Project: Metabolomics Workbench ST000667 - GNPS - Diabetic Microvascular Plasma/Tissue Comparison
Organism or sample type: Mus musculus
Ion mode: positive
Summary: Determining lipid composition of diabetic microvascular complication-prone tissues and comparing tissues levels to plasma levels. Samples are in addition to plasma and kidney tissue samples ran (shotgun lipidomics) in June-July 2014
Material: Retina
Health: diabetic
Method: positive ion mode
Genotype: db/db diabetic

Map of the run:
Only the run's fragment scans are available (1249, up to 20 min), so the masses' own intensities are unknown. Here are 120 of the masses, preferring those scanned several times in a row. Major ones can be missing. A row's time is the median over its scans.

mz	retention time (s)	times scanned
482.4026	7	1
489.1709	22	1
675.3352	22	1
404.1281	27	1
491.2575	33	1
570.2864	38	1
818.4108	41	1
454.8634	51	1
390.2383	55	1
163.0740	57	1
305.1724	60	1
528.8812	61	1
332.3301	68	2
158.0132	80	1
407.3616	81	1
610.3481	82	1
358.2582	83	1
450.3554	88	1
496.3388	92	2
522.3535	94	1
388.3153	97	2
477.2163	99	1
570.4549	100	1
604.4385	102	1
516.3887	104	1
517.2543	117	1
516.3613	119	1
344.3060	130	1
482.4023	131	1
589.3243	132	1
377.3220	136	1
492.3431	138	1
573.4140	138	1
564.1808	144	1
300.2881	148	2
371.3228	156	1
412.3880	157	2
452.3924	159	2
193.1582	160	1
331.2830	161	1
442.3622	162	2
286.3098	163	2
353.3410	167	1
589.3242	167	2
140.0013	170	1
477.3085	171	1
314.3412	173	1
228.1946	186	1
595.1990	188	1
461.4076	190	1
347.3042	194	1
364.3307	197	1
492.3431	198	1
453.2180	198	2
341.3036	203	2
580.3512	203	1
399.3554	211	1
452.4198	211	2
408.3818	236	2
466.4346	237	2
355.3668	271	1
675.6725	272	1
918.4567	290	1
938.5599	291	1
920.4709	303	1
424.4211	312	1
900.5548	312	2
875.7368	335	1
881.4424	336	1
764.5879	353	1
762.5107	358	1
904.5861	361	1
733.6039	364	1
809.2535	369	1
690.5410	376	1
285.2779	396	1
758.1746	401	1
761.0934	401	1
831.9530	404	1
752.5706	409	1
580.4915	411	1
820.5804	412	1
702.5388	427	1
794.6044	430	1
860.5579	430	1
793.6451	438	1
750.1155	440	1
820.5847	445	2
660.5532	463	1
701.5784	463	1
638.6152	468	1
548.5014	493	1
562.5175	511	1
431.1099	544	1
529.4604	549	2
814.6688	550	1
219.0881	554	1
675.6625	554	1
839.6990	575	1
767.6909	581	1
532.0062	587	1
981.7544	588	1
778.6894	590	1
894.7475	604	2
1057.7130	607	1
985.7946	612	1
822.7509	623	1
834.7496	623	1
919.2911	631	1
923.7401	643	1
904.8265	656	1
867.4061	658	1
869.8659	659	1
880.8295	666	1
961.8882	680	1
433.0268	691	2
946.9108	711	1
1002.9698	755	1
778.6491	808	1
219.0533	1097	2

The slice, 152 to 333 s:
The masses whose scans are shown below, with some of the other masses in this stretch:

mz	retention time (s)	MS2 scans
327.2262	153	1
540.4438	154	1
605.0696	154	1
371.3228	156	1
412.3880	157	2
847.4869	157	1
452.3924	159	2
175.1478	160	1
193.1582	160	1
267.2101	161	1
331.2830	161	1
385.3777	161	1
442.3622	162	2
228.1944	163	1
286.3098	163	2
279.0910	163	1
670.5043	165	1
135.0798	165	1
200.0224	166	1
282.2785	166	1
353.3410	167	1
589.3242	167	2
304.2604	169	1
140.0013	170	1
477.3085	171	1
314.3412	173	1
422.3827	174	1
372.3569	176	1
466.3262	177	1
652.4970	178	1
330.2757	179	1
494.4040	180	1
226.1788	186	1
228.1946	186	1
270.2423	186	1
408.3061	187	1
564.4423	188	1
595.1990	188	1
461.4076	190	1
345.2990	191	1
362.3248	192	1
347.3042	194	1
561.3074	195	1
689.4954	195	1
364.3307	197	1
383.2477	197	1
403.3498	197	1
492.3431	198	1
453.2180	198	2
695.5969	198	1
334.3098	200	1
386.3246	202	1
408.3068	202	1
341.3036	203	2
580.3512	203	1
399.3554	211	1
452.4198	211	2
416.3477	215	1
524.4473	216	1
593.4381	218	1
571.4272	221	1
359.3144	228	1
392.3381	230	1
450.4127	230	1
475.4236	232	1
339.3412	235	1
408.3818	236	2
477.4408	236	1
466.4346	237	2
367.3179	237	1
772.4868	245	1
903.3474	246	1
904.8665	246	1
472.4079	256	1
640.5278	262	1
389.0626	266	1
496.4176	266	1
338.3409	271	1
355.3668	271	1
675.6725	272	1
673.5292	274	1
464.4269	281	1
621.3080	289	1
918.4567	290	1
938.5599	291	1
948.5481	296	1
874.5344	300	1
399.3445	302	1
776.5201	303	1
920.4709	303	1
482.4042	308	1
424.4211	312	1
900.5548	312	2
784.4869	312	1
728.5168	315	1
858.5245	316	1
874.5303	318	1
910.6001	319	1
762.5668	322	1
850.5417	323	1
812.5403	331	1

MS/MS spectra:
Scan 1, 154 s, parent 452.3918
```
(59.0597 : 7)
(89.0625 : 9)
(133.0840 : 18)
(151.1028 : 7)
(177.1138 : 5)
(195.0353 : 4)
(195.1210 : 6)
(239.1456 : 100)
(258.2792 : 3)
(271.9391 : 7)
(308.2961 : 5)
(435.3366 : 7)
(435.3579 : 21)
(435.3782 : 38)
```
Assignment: Ion formula probably C24H54NO6+. A better scan would help confirm this. Some main peaks are unassigned, so the spectrum may be mixed.

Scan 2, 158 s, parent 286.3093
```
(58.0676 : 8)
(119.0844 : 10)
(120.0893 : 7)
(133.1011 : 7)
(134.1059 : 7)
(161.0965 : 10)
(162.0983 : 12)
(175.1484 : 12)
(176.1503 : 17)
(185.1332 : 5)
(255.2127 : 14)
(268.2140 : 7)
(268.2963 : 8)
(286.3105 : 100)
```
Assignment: No annotation.

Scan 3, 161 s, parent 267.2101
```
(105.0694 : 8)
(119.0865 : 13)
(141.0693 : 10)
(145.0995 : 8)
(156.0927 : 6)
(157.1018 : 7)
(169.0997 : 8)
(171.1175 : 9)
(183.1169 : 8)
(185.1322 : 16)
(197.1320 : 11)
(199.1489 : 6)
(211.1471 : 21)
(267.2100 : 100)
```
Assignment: Composition C20H27+; not identified further.
Fragment ions: 267.2100: precursor | 211.1471: C16H19+ | 199.1489: C15H19+ | 197.1320: C15H17+ | 185.1322: C14H17+ | 183.1169: C14H15+ | 171.1175: C13H15+ | 157.1018: C12H13+ | 156.0927: C12H12+• | 141.0693: C11H9+ | 119.0865: C9H11+ | 105.0694: C8H9+

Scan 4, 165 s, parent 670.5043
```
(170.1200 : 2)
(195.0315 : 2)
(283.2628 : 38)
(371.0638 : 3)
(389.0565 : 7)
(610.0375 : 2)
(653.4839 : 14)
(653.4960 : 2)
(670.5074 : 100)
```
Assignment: Tentative formulas, best first: C38H72NO6S+, score 0.40.

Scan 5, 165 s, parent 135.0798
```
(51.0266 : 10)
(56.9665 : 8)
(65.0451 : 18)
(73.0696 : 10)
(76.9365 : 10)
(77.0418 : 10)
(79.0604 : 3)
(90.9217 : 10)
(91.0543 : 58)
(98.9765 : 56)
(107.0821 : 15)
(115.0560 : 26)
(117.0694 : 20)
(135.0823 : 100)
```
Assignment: Neutral losses: H2O to 117.0694. Low-mass fragments fit 117.0694 C9H9+, 91.0543 C7H7+. Often a marker: 91.0543 (benzyl or tropylium); isomers are possible.

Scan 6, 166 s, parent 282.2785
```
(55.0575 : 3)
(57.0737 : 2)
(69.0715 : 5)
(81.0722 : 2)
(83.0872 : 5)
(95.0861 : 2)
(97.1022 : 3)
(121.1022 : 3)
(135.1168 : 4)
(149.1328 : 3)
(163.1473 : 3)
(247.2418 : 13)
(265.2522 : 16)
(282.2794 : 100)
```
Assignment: C18H36NO+; most likely C18H35NO as [M+H]+. No structure assigned. Likely class: Fatty Acyls.
Fragment ions: 282.2794: precursor | 265.2522: C18H33O+ | 247.2418: C18H31+ | 149.1328: C11H17+ | 135.1168: C10H15+ | 121.1022: C9H13+ | 97.1022: C7H13+ | 95.0861: C7H11+

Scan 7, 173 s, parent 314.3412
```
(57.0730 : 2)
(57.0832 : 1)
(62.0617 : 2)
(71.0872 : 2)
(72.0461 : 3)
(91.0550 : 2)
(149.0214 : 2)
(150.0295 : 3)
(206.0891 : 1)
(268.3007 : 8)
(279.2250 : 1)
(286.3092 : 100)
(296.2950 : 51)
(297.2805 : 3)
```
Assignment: Composition C20H44NO+; not identified further.
Fragment ions: 286.3092: C18H40NO+ | 268.3007: C18H38N+

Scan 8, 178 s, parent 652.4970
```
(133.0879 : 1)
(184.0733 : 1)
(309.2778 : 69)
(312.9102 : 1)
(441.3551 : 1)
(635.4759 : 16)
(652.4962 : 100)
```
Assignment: C34H70NO10+; most likely C34H66O10 as [M+NH4]+. No structure assigned.
Fragment ions: 652.4962: precursor | 635.4759: C34H67O10+ | 309.2778: C20H37O2+
Ranked candidates for C34H66O10 [M+NH4]+: CCCCCCCCC=CCCCCCCCC(=O)OCCOCCOCCOCCOCCOCCOCCOCCO (46%) | none of these (54%)

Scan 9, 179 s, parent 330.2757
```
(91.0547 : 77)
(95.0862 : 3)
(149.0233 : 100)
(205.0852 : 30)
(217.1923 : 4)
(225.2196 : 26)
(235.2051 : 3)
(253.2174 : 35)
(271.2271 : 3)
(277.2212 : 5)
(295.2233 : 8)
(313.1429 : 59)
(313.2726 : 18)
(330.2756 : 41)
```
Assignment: Composition C20H37NNaO+; not identified further. This ion alone may not settle the call.

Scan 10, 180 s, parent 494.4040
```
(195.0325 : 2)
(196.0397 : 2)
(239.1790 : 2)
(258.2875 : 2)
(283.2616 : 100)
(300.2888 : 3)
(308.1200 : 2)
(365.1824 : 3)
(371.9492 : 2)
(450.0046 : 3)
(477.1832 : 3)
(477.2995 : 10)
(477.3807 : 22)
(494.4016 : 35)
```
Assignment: C26H56NO7+; most likely C26H52O7 as [M+NH4]+. No structure assigned. Some main peaks are unassigned, so the spectrum may be mixed.

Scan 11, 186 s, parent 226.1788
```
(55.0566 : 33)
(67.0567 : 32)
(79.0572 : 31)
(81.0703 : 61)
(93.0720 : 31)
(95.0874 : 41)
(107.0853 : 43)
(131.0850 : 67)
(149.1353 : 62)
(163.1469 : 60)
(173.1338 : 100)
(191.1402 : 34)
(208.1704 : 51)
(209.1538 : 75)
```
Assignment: Neutral losses: NH3 to 209.1538, H2O to 208.1704. Low-mass fragments fit 107.0853 C8H11+, 81.0703 C6H9+.

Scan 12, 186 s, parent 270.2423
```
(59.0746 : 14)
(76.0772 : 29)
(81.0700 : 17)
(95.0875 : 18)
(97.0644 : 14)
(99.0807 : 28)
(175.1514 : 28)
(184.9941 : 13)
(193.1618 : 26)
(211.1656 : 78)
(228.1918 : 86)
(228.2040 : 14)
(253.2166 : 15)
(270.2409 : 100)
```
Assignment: Neutral losses: NH3 to 253.2166. Low-mass fragments fit 99.0807 C6H11O+, 81.0700 C6H9+.

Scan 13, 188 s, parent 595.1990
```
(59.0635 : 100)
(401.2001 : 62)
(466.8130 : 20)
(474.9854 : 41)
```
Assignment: Ion formula probably C26H36NaO14+.

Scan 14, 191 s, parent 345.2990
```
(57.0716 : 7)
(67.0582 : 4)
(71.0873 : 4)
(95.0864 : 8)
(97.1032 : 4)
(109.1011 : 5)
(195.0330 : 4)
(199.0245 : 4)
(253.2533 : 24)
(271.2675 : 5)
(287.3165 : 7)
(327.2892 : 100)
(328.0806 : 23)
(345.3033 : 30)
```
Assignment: Composition C20H41O4+; not identified further. This ion alone may not settle the call.
Fragment ions: 345.3033: precursor | 327.2892: C20H39O3+ | 253.2533: C17H33O+ | 109.1011: C8H13+ | 95.0864: C7H11+

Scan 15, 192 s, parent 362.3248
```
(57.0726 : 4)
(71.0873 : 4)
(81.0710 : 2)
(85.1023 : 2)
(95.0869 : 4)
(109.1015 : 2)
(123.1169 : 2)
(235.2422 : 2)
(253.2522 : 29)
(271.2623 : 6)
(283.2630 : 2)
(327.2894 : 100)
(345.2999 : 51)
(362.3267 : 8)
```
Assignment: Likely the lipid MG 17:0 (C20H40O4, [M+NH4]+).
Fragment ions: 362.3267: precursor | 345.2999: C20H41O4+ | 327.2894: C20H39O3+ | 271.2623: C17H35O2+ | 253.2522: C17H33O+

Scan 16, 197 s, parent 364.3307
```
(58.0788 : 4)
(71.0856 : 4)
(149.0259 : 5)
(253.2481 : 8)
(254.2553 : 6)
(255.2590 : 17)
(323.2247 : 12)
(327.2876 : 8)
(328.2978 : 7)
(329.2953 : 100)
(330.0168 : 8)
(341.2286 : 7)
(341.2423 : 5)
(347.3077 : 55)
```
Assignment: Neutral losses: H2O + NH3 to 329.2953. Tentative formulas, best first: C22H42N3O+, score 0.94. Top candidate: [M+H]+ of C22H41N3O. Assuming C22H42N3O+: assigned product ions: 347.3077 C22H39N2O+, 329.2953 C22H37N2+.

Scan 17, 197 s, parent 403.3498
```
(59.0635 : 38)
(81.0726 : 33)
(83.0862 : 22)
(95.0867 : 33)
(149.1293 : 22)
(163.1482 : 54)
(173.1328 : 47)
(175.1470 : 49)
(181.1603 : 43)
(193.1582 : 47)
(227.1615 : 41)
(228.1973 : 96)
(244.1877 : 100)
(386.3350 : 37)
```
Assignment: Low-mass fragments fit 173.1328 C13H17+, 163.1482 C12H19+, 83.0862 C6H11+.

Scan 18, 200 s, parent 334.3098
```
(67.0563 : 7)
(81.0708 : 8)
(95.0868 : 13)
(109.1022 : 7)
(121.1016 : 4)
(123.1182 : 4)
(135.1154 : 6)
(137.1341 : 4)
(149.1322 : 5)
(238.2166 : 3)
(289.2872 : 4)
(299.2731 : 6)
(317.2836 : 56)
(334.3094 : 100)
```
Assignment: Composition C22H40NO+; not identified further.
Fragment ions: 334.3094: precursor | 317.2836: C22H37O+ | 299.2731: C22H35+ | 238.2166: C15H28NO+ | 149.1322: C11H17+ | 121.1016: C9H13+ | 109.1022: C8H13+ | 81.0708: C6H9+

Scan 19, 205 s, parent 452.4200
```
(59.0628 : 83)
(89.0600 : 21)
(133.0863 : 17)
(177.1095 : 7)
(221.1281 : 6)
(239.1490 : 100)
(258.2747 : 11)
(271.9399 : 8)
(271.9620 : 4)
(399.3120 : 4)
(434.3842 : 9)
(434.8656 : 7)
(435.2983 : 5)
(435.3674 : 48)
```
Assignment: Low-mass fragments fit 133.0863 C6H13O3+, 89.0600 C4H9O2+. Often a marker: 133.0863 (polyethylene glycol unit), 89.0600 (polyethylene glycol unit); isomers are possible.

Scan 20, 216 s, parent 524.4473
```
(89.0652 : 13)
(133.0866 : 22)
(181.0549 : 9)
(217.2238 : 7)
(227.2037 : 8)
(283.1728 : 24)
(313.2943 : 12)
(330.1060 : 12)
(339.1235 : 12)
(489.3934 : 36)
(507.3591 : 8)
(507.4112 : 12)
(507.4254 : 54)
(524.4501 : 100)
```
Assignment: Ion formula probably C28H62NO7+. A better scan would help confirm this.

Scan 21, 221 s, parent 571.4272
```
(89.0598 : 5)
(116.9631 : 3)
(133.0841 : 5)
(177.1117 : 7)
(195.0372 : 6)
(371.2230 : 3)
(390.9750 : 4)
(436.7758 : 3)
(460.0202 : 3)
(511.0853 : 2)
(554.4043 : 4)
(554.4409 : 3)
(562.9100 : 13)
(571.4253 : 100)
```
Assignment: Neutral losses: NH3 to 554.4043. Low-mass fragments fit 89.0598 C4H9O2+. Often a marker: 89.0598 (polyethylene glycol unit); isomers are possible.

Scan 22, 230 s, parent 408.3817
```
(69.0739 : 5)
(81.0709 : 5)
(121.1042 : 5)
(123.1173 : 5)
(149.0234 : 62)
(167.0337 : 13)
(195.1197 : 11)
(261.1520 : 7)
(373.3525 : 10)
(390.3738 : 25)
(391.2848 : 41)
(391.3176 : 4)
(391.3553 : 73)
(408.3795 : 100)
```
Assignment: Neutral losses: H2O to 390.3738. Low-mass fragments fit 123.1173 C9H15+.

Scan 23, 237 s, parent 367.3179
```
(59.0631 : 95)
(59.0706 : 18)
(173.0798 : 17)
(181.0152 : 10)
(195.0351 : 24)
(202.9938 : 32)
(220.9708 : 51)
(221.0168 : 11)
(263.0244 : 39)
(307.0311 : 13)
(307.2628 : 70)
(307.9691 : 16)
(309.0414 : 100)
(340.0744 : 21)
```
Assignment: Unknown.

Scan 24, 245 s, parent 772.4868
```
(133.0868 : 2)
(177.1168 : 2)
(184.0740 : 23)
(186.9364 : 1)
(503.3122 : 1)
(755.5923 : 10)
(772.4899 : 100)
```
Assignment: [M+H]+ of PC 36:9, C44H70NO8P (rule-based lipid annotation). Sum composition; the individual chains are not resolved.
Fragment ions: 772.4899: precursor | 503.3122: C26H48O7P+ | 184.0740: C5H15NO4P+

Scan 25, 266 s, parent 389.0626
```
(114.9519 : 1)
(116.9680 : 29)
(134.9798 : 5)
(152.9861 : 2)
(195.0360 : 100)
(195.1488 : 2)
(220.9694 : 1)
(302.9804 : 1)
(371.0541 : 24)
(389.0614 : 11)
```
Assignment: Possibly a dimer of the ion at 195.0360. Neutral losses: H2O to 371.0541.

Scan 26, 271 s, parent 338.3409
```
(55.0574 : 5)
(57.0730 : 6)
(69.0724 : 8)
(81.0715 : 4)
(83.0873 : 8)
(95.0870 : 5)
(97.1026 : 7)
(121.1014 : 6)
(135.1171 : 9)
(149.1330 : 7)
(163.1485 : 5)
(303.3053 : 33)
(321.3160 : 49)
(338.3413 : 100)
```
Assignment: Composition C22H44NO+; not identified further. Likely class: Fatty Acyls.
Fragment ions: 338.3413: precursor | 321.3160: C22H41O+ | 303.3053: C22H39+ | 163.1485: C12H19+ | 149.1330: C11H17+ | 135.1171: C10H15+ | 121.1014: C9H13+

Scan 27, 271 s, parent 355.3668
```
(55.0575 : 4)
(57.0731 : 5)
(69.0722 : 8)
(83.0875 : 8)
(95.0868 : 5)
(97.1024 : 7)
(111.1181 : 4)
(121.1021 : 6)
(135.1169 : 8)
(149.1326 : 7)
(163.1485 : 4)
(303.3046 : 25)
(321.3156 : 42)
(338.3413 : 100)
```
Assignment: A weak lead: FA 22:1 amide, C22H43NO, [M+NH4]+. This ion alone may not settle the call.
Fragment ions: 338.3413: C22H44NO+ | 163.1485: C12H19+ | 149.1326: C11H17+ | 135.1169: C10H15+ | 121.1021: C9H13+

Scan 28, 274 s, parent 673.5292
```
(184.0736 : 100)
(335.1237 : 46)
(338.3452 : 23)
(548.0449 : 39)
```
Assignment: Ion formula probably C37H74N2O6P+. A better scan would help confirm this.

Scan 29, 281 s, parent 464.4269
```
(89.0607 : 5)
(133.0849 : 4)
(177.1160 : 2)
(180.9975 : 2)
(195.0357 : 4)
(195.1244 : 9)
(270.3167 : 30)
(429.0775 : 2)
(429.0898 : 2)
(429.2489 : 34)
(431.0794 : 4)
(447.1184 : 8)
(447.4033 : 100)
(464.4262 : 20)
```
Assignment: Composition C26H58NO5+; not identified further. Likely class: Organooxygen compounds.
Fragment ions: 464.4262: precursor | 447.4033: C26H55O5+ | 270.3167: C18H40N+

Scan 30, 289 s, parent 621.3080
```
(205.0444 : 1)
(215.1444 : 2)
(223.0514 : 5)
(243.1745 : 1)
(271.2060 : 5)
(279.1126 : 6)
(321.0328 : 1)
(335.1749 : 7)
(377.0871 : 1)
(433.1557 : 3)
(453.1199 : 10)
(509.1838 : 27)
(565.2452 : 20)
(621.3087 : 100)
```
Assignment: C33H51O7P2+; most likely C33H50O7P2 as [M+H]+. No structure assigned. Likely class: Benzene and substituted derivatives.
Fragment ions: 621.3087: precursor | 565.2452: C29H43O7P2+ | 509.1838: C25H35O7P2+ | 433.1557: C19H31O7P2+ | 335.1749: C12H33O6P2+ | 279.1126: C8H25O6P2+ | 271.2060: C19H27O+ | 223.0514: C11H12O3P+ | 215.1444: C15H19O+

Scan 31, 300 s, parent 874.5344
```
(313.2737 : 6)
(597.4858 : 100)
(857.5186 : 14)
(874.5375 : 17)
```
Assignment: C45H81NO13P+; most likely C45H77O13P as [M+NH4]+. No structure assigned. Likely class: Glycerophospholipids.
Fragment ions: 874.5375: precursor | 857.5186: C45H78O13P+ | 313.2737: C19H37O3+

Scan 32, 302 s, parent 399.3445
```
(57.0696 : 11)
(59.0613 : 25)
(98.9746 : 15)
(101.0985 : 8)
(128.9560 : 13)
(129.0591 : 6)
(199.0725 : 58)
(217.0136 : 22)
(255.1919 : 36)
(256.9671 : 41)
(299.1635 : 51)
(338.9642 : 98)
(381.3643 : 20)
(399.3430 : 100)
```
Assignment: Low-mass fragments fit 59.0613 C2H7N2+, 57.0696 C4H9+.

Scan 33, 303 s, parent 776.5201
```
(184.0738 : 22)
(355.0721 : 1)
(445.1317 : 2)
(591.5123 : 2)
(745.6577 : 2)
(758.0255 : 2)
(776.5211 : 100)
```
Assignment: [M+H]+ of PC 36:7, C44H74NO8P (rule-based lipid annotation). Sum composition; the individual chains are not resolved.
Fragment ions: 776.5211: precursor | 355.0721: C19H16O5P+ | 184.0738: C5H15NO4P+

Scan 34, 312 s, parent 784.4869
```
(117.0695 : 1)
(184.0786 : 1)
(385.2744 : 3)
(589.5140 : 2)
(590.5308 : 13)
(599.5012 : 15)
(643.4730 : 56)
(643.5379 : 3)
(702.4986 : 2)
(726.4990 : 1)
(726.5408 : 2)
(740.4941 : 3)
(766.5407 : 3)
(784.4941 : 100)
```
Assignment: PE 40:10, C45H70NO8P, [M+H]+; phosphatidylethanolamine by its class-specific fragments.
Fragment ions: 784.4941: precursor | 643.4730: C43H63O4+ | 599.5012: C39H67O4+ | 590.5308: C41H68NO+ | 385.2744: C25H37O3+

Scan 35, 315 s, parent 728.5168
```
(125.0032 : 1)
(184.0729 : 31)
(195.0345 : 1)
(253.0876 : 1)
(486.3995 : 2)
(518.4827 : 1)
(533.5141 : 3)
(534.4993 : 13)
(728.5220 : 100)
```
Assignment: [M+H]+ of PC 32:3, C40H74NO8P (rule-based lipid annotation). Only the total of carbons and double bonds is known.
Fragment ions: 728.5220: precursor | 534.4993: C31H69NO3P+ | 184.0729: C5H15NO4P+

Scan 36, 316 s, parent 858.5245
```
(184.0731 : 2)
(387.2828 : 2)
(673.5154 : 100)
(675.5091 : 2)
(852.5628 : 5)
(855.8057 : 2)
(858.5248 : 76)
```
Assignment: Lipid: PS 42:9 (C48H76NO10P, [M+H]+). Sum composition; the individual chains are not resolved.

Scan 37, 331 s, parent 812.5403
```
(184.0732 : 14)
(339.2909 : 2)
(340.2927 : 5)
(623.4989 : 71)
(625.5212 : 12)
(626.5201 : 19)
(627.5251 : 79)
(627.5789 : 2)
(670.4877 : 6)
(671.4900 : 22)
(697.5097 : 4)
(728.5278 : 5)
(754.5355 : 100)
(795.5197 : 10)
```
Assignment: The ion is best explained as C44H79NO10P+.
Fragment ions: 795.5197: C44H76O10P+ | 754.5355: C42H77NO8P+ | 625.5212: C41H69O4+ | 184.0732: C5H15NO4P+

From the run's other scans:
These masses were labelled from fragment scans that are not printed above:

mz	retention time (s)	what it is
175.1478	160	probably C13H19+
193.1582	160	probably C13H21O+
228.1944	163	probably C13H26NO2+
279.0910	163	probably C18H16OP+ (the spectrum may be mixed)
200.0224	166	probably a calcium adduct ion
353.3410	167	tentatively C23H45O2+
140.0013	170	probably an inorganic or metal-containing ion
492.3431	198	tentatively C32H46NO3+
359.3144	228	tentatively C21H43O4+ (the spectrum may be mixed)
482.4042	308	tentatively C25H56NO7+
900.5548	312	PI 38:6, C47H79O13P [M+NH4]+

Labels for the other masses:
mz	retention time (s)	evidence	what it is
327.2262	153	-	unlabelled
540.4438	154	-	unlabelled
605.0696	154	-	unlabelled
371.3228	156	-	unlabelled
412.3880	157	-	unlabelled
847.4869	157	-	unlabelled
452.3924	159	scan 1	tentatively C24H54NO6+ (the spectrum may be mixed)
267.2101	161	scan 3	C20H27+
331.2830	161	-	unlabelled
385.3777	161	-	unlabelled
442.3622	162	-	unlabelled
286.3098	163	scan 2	unlabelled
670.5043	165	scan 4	unlabelled
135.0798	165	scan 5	unlabelled
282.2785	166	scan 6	probably C18H35NO [M+H]+
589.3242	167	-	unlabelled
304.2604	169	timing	probably [M+Na]+ of the molecule that gives 282.2785 (C18H35NO)
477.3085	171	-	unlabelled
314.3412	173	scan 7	C20H44NO+
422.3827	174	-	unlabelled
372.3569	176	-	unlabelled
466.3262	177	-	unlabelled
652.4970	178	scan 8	probably C34H66O10 [M+NH4]+
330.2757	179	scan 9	probably C20H37NNaO+
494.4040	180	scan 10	probably C26H52O7 [M+NH4]+ (the spectrum may be mixed)
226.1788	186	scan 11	unlabelled
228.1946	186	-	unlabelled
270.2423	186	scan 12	unlabelled
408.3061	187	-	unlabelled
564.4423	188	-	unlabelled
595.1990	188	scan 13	tentatively C26H36NaO14+
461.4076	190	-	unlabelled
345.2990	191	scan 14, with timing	probably [M+H]+ of the molecule that gives 362.3248 (likely MG 17:0)
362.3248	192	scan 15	likely MG 17:0, C20H40O4 [M+NH4]+
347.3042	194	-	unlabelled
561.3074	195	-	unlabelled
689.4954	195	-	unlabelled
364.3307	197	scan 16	unlabelled
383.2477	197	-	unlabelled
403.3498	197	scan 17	unlabelled
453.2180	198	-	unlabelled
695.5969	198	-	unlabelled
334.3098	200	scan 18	C22H40NO+
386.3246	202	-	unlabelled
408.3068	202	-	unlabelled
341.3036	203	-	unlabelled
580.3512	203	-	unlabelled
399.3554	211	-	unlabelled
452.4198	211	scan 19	unlabelled
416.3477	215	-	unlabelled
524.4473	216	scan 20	tentatively C28H62NO7+
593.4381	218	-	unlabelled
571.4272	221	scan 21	unlabelled
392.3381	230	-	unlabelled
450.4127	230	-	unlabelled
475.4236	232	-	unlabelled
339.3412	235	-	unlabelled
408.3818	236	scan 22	unlabelled
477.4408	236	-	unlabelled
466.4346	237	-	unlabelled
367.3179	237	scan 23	unlabelled
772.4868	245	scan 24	PC 36:9, C44H70NO8P [M+H]+
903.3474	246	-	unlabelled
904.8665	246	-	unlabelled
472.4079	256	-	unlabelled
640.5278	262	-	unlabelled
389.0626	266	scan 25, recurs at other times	unlabelled (perhaps background, or a peak's tail)
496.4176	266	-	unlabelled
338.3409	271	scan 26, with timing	probably [M+H]+ of the molecule that gives 355.3668 (tentatively FA 22:1 amide), usually a lab contaminant
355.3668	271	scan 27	tentatively FA 22:1 amide, C22H43NO [M+NH4]+, usually a lab contaminant
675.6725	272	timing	probably [2M+H]+ of the molecule that gives 355.3668 (tentatively FA 22:1 amide), usually a lab contaminant
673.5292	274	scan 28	tentatively C37H74N2O6P+
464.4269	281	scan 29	C26H58NO5+
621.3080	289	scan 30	probably C33H50O7P2 [M+H]+
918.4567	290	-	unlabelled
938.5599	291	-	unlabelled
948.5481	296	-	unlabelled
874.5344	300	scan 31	probably C45H77O13P [M+NH4]+
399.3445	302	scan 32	unlabelled
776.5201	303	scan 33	PC 36:7, C44H74NO8P [M+H]+
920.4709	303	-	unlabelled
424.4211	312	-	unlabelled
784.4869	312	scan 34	PE 40:10, C45H70NO8P [M+H]+
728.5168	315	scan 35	PC 32:3, C40H74NO8P [M+H]+
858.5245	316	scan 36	PS 42:9, C48H76NO10P [M+H]+
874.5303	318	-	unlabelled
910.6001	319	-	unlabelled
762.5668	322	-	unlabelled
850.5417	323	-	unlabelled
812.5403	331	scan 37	C44H79NO10P+

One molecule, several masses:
- At 166 s, 2 masses probably come from one molecule, C18H35NO: 282.2785 [M+H]+ and 304.2604 [M+Na]+.
- At 192 s, 2 masses probably come from one molecule, likely MG 17:0 (C20H40O4): 362.3248 [M+NH4]+ and 345.2990 [M+H]+.
- At 271 s, 3 masses probably come from one molecule, tentatively FA 22:1 amide (C22H43NO), usually a lab contaminant: 355.3668 [M+NH4]+, 338.3409 [M+H]+ and 675.6725 [2M+H]+.